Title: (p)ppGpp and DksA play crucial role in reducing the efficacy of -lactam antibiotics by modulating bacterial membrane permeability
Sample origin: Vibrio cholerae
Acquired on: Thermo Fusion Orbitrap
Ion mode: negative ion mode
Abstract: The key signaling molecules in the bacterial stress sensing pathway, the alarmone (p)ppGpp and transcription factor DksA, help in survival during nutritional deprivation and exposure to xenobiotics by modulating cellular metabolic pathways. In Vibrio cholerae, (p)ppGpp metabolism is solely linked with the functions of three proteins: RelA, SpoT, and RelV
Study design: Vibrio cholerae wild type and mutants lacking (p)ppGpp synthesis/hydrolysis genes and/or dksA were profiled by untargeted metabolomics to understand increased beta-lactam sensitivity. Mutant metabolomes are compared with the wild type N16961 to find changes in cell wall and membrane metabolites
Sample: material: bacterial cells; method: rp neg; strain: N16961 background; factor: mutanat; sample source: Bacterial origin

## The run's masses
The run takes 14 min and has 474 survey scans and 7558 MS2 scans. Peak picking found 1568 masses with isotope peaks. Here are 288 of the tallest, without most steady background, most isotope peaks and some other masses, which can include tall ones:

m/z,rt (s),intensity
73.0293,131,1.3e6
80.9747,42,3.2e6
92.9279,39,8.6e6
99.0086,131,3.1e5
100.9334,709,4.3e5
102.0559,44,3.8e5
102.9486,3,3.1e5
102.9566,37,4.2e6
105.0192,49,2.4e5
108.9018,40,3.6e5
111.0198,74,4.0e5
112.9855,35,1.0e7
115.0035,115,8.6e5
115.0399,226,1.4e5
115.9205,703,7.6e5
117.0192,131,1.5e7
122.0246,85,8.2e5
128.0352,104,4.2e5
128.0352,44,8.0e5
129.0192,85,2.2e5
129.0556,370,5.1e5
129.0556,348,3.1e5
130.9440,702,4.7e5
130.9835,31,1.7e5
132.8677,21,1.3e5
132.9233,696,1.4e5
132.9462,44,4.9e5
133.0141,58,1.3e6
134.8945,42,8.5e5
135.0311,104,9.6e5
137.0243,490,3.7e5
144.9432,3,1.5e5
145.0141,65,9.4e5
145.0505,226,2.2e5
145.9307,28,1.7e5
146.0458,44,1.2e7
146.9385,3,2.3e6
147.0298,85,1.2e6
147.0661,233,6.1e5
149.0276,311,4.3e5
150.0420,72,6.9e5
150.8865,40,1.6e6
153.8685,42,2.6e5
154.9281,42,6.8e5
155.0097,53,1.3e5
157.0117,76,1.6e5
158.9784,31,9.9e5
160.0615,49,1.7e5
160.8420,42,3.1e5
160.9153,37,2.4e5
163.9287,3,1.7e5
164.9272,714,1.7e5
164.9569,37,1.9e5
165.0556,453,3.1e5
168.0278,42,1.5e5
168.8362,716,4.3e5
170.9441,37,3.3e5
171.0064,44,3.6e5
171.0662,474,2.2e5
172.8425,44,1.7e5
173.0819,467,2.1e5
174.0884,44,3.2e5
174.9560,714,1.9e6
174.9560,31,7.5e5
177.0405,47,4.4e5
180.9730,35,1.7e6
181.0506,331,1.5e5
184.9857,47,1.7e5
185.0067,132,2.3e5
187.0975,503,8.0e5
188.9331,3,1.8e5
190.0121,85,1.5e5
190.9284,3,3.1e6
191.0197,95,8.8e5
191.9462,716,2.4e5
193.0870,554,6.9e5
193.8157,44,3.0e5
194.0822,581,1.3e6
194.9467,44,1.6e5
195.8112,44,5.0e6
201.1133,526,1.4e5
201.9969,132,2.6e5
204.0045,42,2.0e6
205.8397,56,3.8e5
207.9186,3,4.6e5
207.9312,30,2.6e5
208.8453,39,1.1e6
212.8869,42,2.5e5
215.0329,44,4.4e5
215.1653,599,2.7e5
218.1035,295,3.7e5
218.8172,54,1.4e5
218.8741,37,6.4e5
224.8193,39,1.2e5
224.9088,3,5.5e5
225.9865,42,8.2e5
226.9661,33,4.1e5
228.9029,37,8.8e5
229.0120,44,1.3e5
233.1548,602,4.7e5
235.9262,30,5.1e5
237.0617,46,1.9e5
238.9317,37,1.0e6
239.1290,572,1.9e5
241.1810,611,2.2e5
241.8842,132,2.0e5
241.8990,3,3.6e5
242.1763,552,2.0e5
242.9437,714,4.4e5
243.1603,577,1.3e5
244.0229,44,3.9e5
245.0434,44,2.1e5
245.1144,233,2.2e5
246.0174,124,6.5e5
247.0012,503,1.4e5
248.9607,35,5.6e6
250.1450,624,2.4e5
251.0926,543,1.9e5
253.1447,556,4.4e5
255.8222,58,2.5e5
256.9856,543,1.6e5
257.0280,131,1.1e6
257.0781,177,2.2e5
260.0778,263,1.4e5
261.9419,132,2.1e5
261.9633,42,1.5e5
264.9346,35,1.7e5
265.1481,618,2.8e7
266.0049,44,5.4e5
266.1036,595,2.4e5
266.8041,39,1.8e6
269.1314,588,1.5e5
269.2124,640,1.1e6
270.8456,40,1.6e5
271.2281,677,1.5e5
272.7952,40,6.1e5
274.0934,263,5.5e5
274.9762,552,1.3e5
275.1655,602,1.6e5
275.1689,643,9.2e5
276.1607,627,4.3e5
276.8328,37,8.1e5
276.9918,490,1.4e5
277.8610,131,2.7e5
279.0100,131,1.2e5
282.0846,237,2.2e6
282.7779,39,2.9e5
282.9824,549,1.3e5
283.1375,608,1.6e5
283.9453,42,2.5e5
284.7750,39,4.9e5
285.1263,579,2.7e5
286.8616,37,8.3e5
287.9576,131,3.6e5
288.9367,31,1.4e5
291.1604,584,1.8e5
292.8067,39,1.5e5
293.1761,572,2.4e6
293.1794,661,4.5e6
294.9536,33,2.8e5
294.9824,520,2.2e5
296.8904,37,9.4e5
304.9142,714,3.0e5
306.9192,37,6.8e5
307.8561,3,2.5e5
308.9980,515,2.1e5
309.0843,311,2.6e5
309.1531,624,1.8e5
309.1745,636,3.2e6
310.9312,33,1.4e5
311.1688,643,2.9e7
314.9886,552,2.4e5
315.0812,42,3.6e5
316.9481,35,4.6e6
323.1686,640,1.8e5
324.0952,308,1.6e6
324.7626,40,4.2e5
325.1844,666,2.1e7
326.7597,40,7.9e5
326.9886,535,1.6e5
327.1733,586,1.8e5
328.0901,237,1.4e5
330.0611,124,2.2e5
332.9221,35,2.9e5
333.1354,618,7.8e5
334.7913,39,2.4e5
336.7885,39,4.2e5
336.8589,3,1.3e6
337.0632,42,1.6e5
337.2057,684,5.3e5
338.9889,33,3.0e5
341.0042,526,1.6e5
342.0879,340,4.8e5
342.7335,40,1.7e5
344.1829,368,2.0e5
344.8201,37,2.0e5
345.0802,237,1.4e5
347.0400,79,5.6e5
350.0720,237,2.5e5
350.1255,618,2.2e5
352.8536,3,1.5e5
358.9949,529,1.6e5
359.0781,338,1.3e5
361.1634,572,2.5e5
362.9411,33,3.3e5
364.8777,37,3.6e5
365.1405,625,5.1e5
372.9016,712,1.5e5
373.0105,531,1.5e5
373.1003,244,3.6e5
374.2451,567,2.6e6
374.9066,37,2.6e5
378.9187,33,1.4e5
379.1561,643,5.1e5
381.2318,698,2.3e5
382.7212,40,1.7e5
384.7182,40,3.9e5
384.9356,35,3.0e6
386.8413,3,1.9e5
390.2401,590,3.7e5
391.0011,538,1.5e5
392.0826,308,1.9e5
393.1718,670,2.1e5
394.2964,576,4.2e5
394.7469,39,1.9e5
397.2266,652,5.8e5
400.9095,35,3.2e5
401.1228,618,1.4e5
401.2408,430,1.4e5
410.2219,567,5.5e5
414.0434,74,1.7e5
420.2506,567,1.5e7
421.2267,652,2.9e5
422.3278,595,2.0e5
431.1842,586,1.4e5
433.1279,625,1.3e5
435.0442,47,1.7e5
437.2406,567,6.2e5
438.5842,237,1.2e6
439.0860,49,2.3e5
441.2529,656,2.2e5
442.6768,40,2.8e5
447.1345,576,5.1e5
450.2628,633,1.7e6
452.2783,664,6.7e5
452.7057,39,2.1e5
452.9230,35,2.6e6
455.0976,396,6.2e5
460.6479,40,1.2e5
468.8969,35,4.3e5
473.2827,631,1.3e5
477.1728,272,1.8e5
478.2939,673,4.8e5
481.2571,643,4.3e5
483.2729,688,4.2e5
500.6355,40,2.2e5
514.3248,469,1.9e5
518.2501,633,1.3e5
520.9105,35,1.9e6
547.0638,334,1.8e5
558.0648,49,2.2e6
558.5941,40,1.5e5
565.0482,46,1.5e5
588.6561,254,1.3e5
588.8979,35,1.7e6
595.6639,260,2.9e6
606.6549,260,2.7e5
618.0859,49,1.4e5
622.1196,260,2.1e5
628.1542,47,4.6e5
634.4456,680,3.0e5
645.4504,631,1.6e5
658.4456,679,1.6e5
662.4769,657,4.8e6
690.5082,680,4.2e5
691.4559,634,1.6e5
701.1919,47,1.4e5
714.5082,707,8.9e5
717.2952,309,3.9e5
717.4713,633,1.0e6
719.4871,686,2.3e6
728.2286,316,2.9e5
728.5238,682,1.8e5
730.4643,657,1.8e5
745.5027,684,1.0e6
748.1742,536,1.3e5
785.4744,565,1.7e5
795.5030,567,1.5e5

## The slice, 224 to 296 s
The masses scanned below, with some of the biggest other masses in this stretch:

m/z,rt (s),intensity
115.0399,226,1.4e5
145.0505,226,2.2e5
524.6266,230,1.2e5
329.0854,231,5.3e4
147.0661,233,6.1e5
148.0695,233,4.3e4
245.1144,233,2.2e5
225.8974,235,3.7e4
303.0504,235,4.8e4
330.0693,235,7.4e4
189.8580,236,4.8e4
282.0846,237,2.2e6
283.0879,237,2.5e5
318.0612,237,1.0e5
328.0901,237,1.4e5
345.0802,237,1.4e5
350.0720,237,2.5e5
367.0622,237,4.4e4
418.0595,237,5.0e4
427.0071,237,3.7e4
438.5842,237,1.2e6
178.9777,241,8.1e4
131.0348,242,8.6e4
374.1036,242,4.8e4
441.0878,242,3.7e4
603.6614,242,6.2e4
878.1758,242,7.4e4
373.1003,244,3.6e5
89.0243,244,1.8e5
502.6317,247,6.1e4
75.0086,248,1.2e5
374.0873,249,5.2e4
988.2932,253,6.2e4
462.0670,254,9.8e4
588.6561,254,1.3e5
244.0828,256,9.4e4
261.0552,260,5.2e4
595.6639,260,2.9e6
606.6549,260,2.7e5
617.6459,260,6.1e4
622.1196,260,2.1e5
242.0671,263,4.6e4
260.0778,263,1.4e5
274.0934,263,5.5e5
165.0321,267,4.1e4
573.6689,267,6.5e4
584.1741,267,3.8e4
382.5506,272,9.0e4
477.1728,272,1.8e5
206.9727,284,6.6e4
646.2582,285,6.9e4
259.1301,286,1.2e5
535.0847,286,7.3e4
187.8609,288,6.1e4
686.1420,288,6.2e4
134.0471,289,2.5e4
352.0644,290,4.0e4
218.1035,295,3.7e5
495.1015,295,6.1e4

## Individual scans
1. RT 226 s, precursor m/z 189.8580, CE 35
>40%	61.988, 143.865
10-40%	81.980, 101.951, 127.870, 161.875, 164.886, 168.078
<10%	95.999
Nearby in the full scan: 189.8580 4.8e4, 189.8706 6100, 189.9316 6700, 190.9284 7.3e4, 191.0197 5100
Likely inorganic or metal-containing ion. (p = 0.80)

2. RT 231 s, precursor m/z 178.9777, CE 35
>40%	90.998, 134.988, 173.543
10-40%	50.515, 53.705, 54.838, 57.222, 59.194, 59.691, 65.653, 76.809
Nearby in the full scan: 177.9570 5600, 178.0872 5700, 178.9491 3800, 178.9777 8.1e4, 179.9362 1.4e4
Likely inorganic or metal-containing ion. This scan alone may not settle the call. (p = 0.78)

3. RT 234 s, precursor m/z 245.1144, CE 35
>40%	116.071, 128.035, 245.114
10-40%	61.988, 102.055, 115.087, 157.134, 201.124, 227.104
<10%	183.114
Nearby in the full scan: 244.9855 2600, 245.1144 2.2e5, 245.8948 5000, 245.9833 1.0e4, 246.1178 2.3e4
Neutral formula C10H18N2O5 ([M-H]-); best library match Val-Glu, SMILES N(C(=O)C(N)C(C)C)C(CCC(=O)O)C(=O)O. Compound class: Organic acids and derivatives > Carboxylic acids and derivatives.
Fragment ions:
m/z 245.114 C10H17N2O5- (precursor)
m/z 227.104 C10H15N2O4- loss of H2O
m/z 201.124 C9H17N2O3- loss of CO2
m/z 183.114 C9H15N2O2- loss of CH2O3
m/z 157.134 C8H17N2O- loss of C2O4
m/z 128.035 C5H6NO3-
m/z 116.071 C5H10NO2-
m/z 115.087 C5H11N2O- (*NC(=O)C(N)C(C)C)
m/z 102.055 C4H8NO2-

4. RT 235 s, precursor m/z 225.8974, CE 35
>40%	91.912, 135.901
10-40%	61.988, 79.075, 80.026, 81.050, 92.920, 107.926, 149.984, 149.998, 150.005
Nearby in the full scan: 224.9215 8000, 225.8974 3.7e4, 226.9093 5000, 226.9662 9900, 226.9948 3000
Likely inorganic or metal-containing ion. (p = 0.80)

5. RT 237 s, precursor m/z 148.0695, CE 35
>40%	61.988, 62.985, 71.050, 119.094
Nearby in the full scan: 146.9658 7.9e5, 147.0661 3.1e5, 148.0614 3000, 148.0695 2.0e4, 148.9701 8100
Ion formula probably C6H11O4-. What was isolated is the M+1 isotope of that ion.

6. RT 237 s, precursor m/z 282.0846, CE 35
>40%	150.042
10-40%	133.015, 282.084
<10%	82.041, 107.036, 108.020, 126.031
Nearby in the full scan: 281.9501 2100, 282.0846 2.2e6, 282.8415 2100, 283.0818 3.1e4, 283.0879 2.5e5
Neutral formula C10H13N5O5 ([M-H]-); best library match Guanosine, SMILES OC1C(O)C(CO)OC1n1cnc2c(=O)nc(N)[nH]c21. Compound class: Purine nucleosides.
Fragment ions:
m/z 282.084 C10H12N5O5- (precursor)
m/z 150.042 C5H4N5O- (*n1cnc2c(=O)nc(N)[nH]c21)
m/z 126.031 C4H4N3O2-
m/z 108.020 C4H2N3O-
m/z 107.036 C4H3N4-
m/z 82.041 C3H4N3-

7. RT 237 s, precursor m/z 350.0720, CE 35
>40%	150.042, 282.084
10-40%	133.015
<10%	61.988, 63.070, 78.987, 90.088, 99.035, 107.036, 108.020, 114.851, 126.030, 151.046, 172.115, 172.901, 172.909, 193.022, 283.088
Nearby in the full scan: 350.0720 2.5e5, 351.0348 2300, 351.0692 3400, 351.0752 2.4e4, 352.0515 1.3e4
Comes out with scan 6, and together they fit one molecule, C10H13N5O5, as [M-H]- there and [M-H+HCOONa]- here. [M-H+HCOONa]- of C10H13N5O5; a weak lead is Guanosine, Nc1nc2c(ncn2C2OC(CO)C(O)C2O)c(=O)[nH]1 or something close to it. This ion alone may not settle the call. (p = 0.52).
Fragment ions:
m/z 282.084 C10H12N5O5- loss of CHNaO2
m/z 150.042 C5H4N5O-

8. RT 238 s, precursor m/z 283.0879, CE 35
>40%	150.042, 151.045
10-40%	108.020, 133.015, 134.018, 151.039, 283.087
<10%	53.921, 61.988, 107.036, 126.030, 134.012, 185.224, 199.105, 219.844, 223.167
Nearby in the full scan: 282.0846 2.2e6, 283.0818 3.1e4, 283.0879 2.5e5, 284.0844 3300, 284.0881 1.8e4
Tentatively Guanosine, Nc1nc2c(ncn2C2OC(CO)C(O)C2O)c(=O)[nH]1 (C10H13N5O5, [M-H]-). (p = 0.61) Likely class: Purine nucleosides. What was isolated is the M+1 isotope of that ion.

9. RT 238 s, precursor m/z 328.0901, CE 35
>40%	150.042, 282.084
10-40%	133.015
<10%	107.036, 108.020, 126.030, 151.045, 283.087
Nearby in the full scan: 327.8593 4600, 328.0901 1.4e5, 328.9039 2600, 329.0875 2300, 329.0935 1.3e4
Comes out with scan 6, and the two masses fit one molecule, C10H13N5O5, as [M-H]- there and [M+HCOO]- here. The ion is then C11H14N5O7-.
Fragment ions:
m/z 282.084 C10H12N5O5- loss of CH2O2
m/z 150.042 C5H4N5O-
m/z 108.020 C4H2N3O-

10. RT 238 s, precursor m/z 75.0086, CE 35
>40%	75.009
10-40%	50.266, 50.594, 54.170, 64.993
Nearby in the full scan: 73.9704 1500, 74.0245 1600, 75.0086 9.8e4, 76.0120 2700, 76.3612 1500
Composition C2H3O3-; not identified further. This scan alone may not settle the call.

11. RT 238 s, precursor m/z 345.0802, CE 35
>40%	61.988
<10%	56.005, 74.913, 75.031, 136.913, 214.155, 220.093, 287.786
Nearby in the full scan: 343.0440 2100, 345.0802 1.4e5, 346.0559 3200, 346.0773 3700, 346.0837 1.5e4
Comes out with scan 6, and the two masses fit one molecule, C10H13N5O5, as [M-H]- there and [M+NO3]- here. Without that clue: No formula scored well. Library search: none.

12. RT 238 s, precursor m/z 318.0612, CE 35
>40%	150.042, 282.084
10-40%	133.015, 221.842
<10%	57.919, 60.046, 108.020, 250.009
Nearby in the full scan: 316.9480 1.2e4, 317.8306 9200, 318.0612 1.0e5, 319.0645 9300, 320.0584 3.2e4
Elutes with scan 6, and the two masses fit one molecule, C10H13N5O5, as [M-H]- there and [M+Cl]- here. [M+Cl]- of C10H13N5O5, probably Guanosine, Nc1nc2c(ncn2C2OC(CO)C(O)C2O)c(=O)[nH]1. (p = 0.87). Likely class: Purine nucleosides.
Ranked candidates for C10H13N5O5 [M+Cl]-:
Guanosine, Nc1nc2c(ncn2C2OC(CO)C(O)C2O)c(=O)[nH]1 87%
other 13%
Fragment ions:
m/z 282.084 C10H12N5O5- loss of HCl
m/z 150.042 C5H4N5O- (*n1cnc2c(=O)[nH]c(N)nc21)
m/z 60.046 C2H6NO-

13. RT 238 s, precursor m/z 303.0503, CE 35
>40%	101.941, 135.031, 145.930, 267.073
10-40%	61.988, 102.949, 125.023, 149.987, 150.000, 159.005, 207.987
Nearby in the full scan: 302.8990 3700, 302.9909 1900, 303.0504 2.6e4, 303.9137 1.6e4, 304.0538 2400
Composition C10H12ClN4O5-; not identified further. Much of the strong signal is not assigned to this ion.

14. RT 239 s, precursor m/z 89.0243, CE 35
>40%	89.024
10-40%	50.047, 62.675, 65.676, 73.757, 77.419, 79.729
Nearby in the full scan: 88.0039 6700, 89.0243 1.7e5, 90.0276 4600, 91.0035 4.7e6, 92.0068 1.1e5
Ion formula probably C3H5O3-. Possibly formed in the source.

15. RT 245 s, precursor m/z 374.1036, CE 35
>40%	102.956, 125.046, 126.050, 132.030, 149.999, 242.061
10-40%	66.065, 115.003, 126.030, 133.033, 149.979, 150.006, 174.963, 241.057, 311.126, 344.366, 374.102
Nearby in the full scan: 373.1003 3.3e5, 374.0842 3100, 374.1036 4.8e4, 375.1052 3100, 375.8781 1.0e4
Ion formula probably C13H17N4O9-. What was isolated is the M+1 isotope of that ion.

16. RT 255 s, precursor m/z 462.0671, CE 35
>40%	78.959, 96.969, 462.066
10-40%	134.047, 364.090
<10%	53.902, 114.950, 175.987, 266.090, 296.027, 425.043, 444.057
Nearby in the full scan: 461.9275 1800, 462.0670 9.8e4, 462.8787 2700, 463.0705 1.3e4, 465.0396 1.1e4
Best structure, with high confidence: N(6)-(1,2-dicarboxyethyl)-AMP, O=C(O)CC(Nc1ncnc2c1ncn2C1OC(COP(=O)(O)O)C(O)C1O)C(=O)O (C14H18N5O11P, [M-H]-). (p = 0.91). Likely class: Purine nucleotides.
Ranked candidates for C14H18N5O11P [M-H]-:
N(6)-(1,2-dicarboxyethyl)-AMP, O=C(O)CC(Nc1ncnc2c1ncn2C1OC(COP(=O)(O)O)C(O)C1O)C(=O)O 91%
other 9%
Fragment ions:
m/z 462.066 C14H17N5O11P- (precursor)
m/z 444.057 C14H15N5O10P- loss of H2O
m/z 364.090 C14H14N5O7- (*CC1OC(n2cnc3c(NC(CC(=O)O)C(=O)O)ncnc32)C(O)C1O)
m/z 296.027 C9H6N5O7-
m/z 175.987 C3H3N3O4P-
m/z 134.047 C5H4N5- deprotonated adenine
m/z 96.969 H2O4P- dihydrogen phosphate
m/z 78.959 O3P- metaphosphate

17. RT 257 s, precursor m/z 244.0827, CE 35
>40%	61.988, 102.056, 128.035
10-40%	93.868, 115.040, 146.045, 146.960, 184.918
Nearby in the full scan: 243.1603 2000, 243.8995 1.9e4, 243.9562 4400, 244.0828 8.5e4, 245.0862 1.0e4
Composition C10H14NO6-; not identified further. (p = 1.00). Likely class: Carboxylic acids and derivatives.
Fragment ions:
m/z 146.045 C5H8NO4- loss of C5H6O2
m/z 128.035 C5H6NO3-
m/z 115.040 C5H7O3-
m/z 102.056 C4H8NO2-

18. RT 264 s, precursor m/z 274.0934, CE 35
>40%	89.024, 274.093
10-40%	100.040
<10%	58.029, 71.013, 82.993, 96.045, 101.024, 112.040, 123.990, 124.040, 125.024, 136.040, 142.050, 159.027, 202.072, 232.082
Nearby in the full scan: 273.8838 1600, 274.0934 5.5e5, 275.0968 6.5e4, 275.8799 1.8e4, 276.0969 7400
Ion C11H16NO7-, likely [M-H]- of C11H17NO7; structure open. (p = 0.99).
Ranked candidates for C11H17NO7 [M-H]-:
CC(O)=NC1C2OCC(O2)C(O)C1OC(C)C(=O)O 43%
CC(=O)NC1C2COC(O2)C(O)C1OC(C)C(=O)O 6%
other 51%
Fragment ions:
m/z 274.093 C11H16NO7- (precursor)
m/z 232.082 C9H14NO6- loss of C2H2O
m/z 202.072 C8H12NO5- loss of C3H4O2
m/z 100.040 C4H6NO2-
m/z 89.024 C3H5O3-
m/z 71.013 C3H3O2-
m/z 58.029 C2H4NO-

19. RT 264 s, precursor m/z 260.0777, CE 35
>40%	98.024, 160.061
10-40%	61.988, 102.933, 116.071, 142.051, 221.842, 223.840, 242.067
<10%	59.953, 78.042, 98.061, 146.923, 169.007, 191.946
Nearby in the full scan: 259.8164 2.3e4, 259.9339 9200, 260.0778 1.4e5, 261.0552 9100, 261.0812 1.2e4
Composition C10H14NO7-; not identified further. (p = 1.00). Likely class: Carboxylic acids and derivatives.
Fragment ions:
m/z 242.067 C10H12NO6- loss of H2O
m/z 160.061 C6H10NO4-
m/z 142.051 C6H8NO3-
m/z 116.071 C5H10NO2-
m/z 98.061 C5H8NO-
m/z 98.024 C4H4NO2-

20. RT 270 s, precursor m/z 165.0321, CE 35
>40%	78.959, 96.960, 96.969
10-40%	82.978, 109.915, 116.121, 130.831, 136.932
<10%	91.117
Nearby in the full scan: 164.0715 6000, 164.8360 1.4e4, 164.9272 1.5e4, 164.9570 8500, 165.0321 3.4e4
Ion formula probably C5H10O4P-. This spectrum alone may not be enough to confirm it. (p = 0.84) The spectrum may be mixed.
Fragment ions:
m/z 96.969 H2O4P- loss of C5H8
m/z 78.959 O3P- loss of C5H10O

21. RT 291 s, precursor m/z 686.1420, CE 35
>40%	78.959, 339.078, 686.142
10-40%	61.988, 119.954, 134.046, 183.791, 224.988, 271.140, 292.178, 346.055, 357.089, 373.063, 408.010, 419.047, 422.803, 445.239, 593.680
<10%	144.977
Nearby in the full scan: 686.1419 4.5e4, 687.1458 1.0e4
Composition C21H34N7O13P2S-; not identified further. (p = 1.00). Likely class: Purine nucleotides.
Fragment ions:
m/z 686.142 C21H34N7O13P2S- (precursor)
m/z 144.977 C4HO6-
m/z 78.959 O3P-

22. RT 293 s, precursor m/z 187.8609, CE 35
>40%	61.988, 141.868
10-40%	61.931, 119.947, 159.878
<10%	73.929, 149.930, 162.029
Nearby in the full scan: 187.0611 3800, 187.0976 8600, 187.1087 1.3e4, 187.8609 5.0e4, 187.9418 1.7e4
Likely inorganic or metal-containing ion. This scan alone may not settle the call. (p = 0.78)

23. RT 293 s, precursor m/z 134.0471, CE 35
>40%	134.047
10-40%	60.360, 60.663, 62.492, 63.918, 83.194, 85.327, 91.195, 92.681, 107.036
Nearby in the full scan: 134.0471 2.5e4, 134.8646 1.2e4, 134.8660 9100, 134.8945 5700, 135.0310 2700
Ion formula probably C5H4N5-. This scan alone may not settle the call. Much of the strong signal is not assigned to this ion.

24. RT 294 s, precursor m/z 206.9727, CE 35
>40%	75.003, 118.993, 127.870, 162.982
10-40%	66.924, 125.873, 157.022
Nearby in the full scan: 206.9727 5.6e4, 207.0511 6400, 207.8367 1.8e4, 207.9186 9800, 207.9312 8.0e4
Likely inorganic or metal-containing ion. This scan alone may not settle the call. (p = 0.78)

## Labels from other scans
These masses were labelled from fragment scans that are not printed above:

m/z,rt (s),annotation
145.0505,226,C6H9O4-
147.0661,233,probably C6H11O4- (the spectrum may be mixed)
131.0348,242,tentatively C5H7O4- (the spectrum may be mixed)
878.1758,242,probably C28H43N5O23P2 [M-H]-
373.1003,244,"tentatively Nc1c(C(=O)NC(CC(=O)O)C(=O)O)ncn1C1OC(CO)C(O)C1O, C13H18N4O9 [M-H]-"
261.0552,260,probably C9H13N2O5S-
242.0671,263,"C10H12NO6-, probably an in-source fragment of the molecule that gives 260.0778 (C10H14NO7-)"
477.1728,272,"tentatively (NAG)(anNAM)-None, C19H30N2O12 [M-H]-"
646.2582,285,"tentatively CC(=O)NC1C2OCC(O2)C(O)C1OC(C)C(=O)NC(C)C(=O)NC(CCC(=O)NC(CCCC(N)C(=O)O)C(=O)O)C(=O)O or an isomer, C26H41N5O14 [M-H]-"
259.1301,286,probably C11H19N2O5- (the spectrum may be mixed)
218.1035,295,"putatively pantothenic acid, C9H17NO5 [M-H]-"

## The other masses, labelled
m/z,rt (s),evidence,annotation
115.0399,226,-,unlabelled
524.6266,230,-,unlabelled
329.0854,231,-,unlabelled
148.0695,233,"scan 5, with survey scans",probably an isotope peak of 147.0661
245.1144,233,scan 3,"putatively Val-Glu, C10H18N2O5 [M-H]-"
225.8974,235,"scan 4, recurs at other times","probably an inorganic or metal-containing ion (perhaps background, or a peak's tail)"
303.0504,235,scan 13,probably C10H12ClN4O5- (the spectrum may be mixed)
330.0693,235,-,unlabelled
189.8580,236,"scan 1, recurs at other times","probably an inorganic or metal-containing ion (perhaps background, or a peak's tail)"
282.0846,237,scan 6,"putatively Guanosine, C10H13N5O5 [M-H]-"
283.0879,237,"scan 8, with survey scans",probably an isotope peak of 282.0846
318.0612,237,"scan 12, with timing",probably [M+Cl]- of the molecule that gives 282.0846 (putatively Guanosine)
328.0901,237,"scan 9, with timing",probably [M+HCOO]- of the molecule that gives 282.0846 (putatively Guanosine)
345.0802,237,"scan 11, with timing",probably [M+NO3]- of the molecule that gives 282.0846 (putatively Guanosine)
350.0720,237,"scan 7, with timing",probably [M-H+HCOONa]- of the molecule that gives 282.0846 (putatively Guanosine)
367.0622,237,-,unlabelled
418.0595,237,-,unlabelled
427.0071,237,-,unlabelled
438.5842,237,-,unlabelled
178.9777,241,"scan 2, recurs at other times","probably an inorganic or metal-containing ion (perhaps background, or a peak's tail)"
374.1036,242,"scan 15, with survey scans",probably an isotope peak of 373.1003
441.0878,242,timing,probably [M-H+HCOONa]- of the molecule that gives 373.1003 (C13H18N4O9)
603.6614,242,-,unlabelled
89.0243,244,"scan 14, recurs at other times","tentatively C3H5O3- (perhaps background, or a peak's tail)"
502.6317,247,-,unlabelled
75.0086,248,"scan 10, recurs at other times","probably C2H3O3- (perhaps background, or a peak's tail)"
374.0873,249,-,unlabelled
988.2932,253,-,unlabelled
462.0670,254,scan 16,"N(6)-(1,2-dicarboxyethyl)-AMP, C14H18N5O11P [M-H]-"
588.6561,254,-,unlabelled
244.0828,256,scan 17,C10H14NO6-
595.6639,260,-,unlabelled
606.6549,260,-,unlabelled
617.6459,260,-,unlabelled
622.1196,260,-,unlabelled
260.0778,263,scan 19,C10H14NO7-
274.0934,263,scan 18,probably C11H17NO7 [M-H]-
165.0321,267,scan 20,tentatively C5H10O4P- (the spectrum may be mixed)
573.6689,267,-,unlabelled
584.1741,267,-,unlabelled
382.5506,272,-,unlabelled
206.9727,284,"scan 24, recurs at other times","probably an inorganic or metal-containing ion (perhaps background, or a peak's tail)"
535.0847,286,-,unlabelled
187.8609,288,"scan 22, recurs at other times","probably an inorganic or metal-containing ion (perhaps background, or a peak's tail)"
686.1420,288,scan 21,C21H34N7O13P2S-
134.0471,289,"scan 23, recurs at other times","tentatively C5H4N5- (the spectrum may be mixed) (perhaps background, or a peak's tail)"
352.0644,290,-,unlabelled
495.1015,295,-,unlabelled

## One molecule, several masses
- At 237 s, 5 masses probably come from one molecule, putatively Guanosine (C10H13N5O5): 282.0846 [M-H]-, 328.0901 [M+HCOO]-, 318.0612 [M+Cl]-, 345.0802 [M+NO3]- and 350.0720 [M-H+HCOONa]-.
- At 244 s, 2 masses probably come from one molecule, tentatively Nc1c(C(=O)NC(CC(=O)O)C(=O)O)ncn1C1OC(CO)C(O)C1O (C13H18N4O9): 373.1003 [M-H]- and 441.0878 [M-H+HCOONa]-.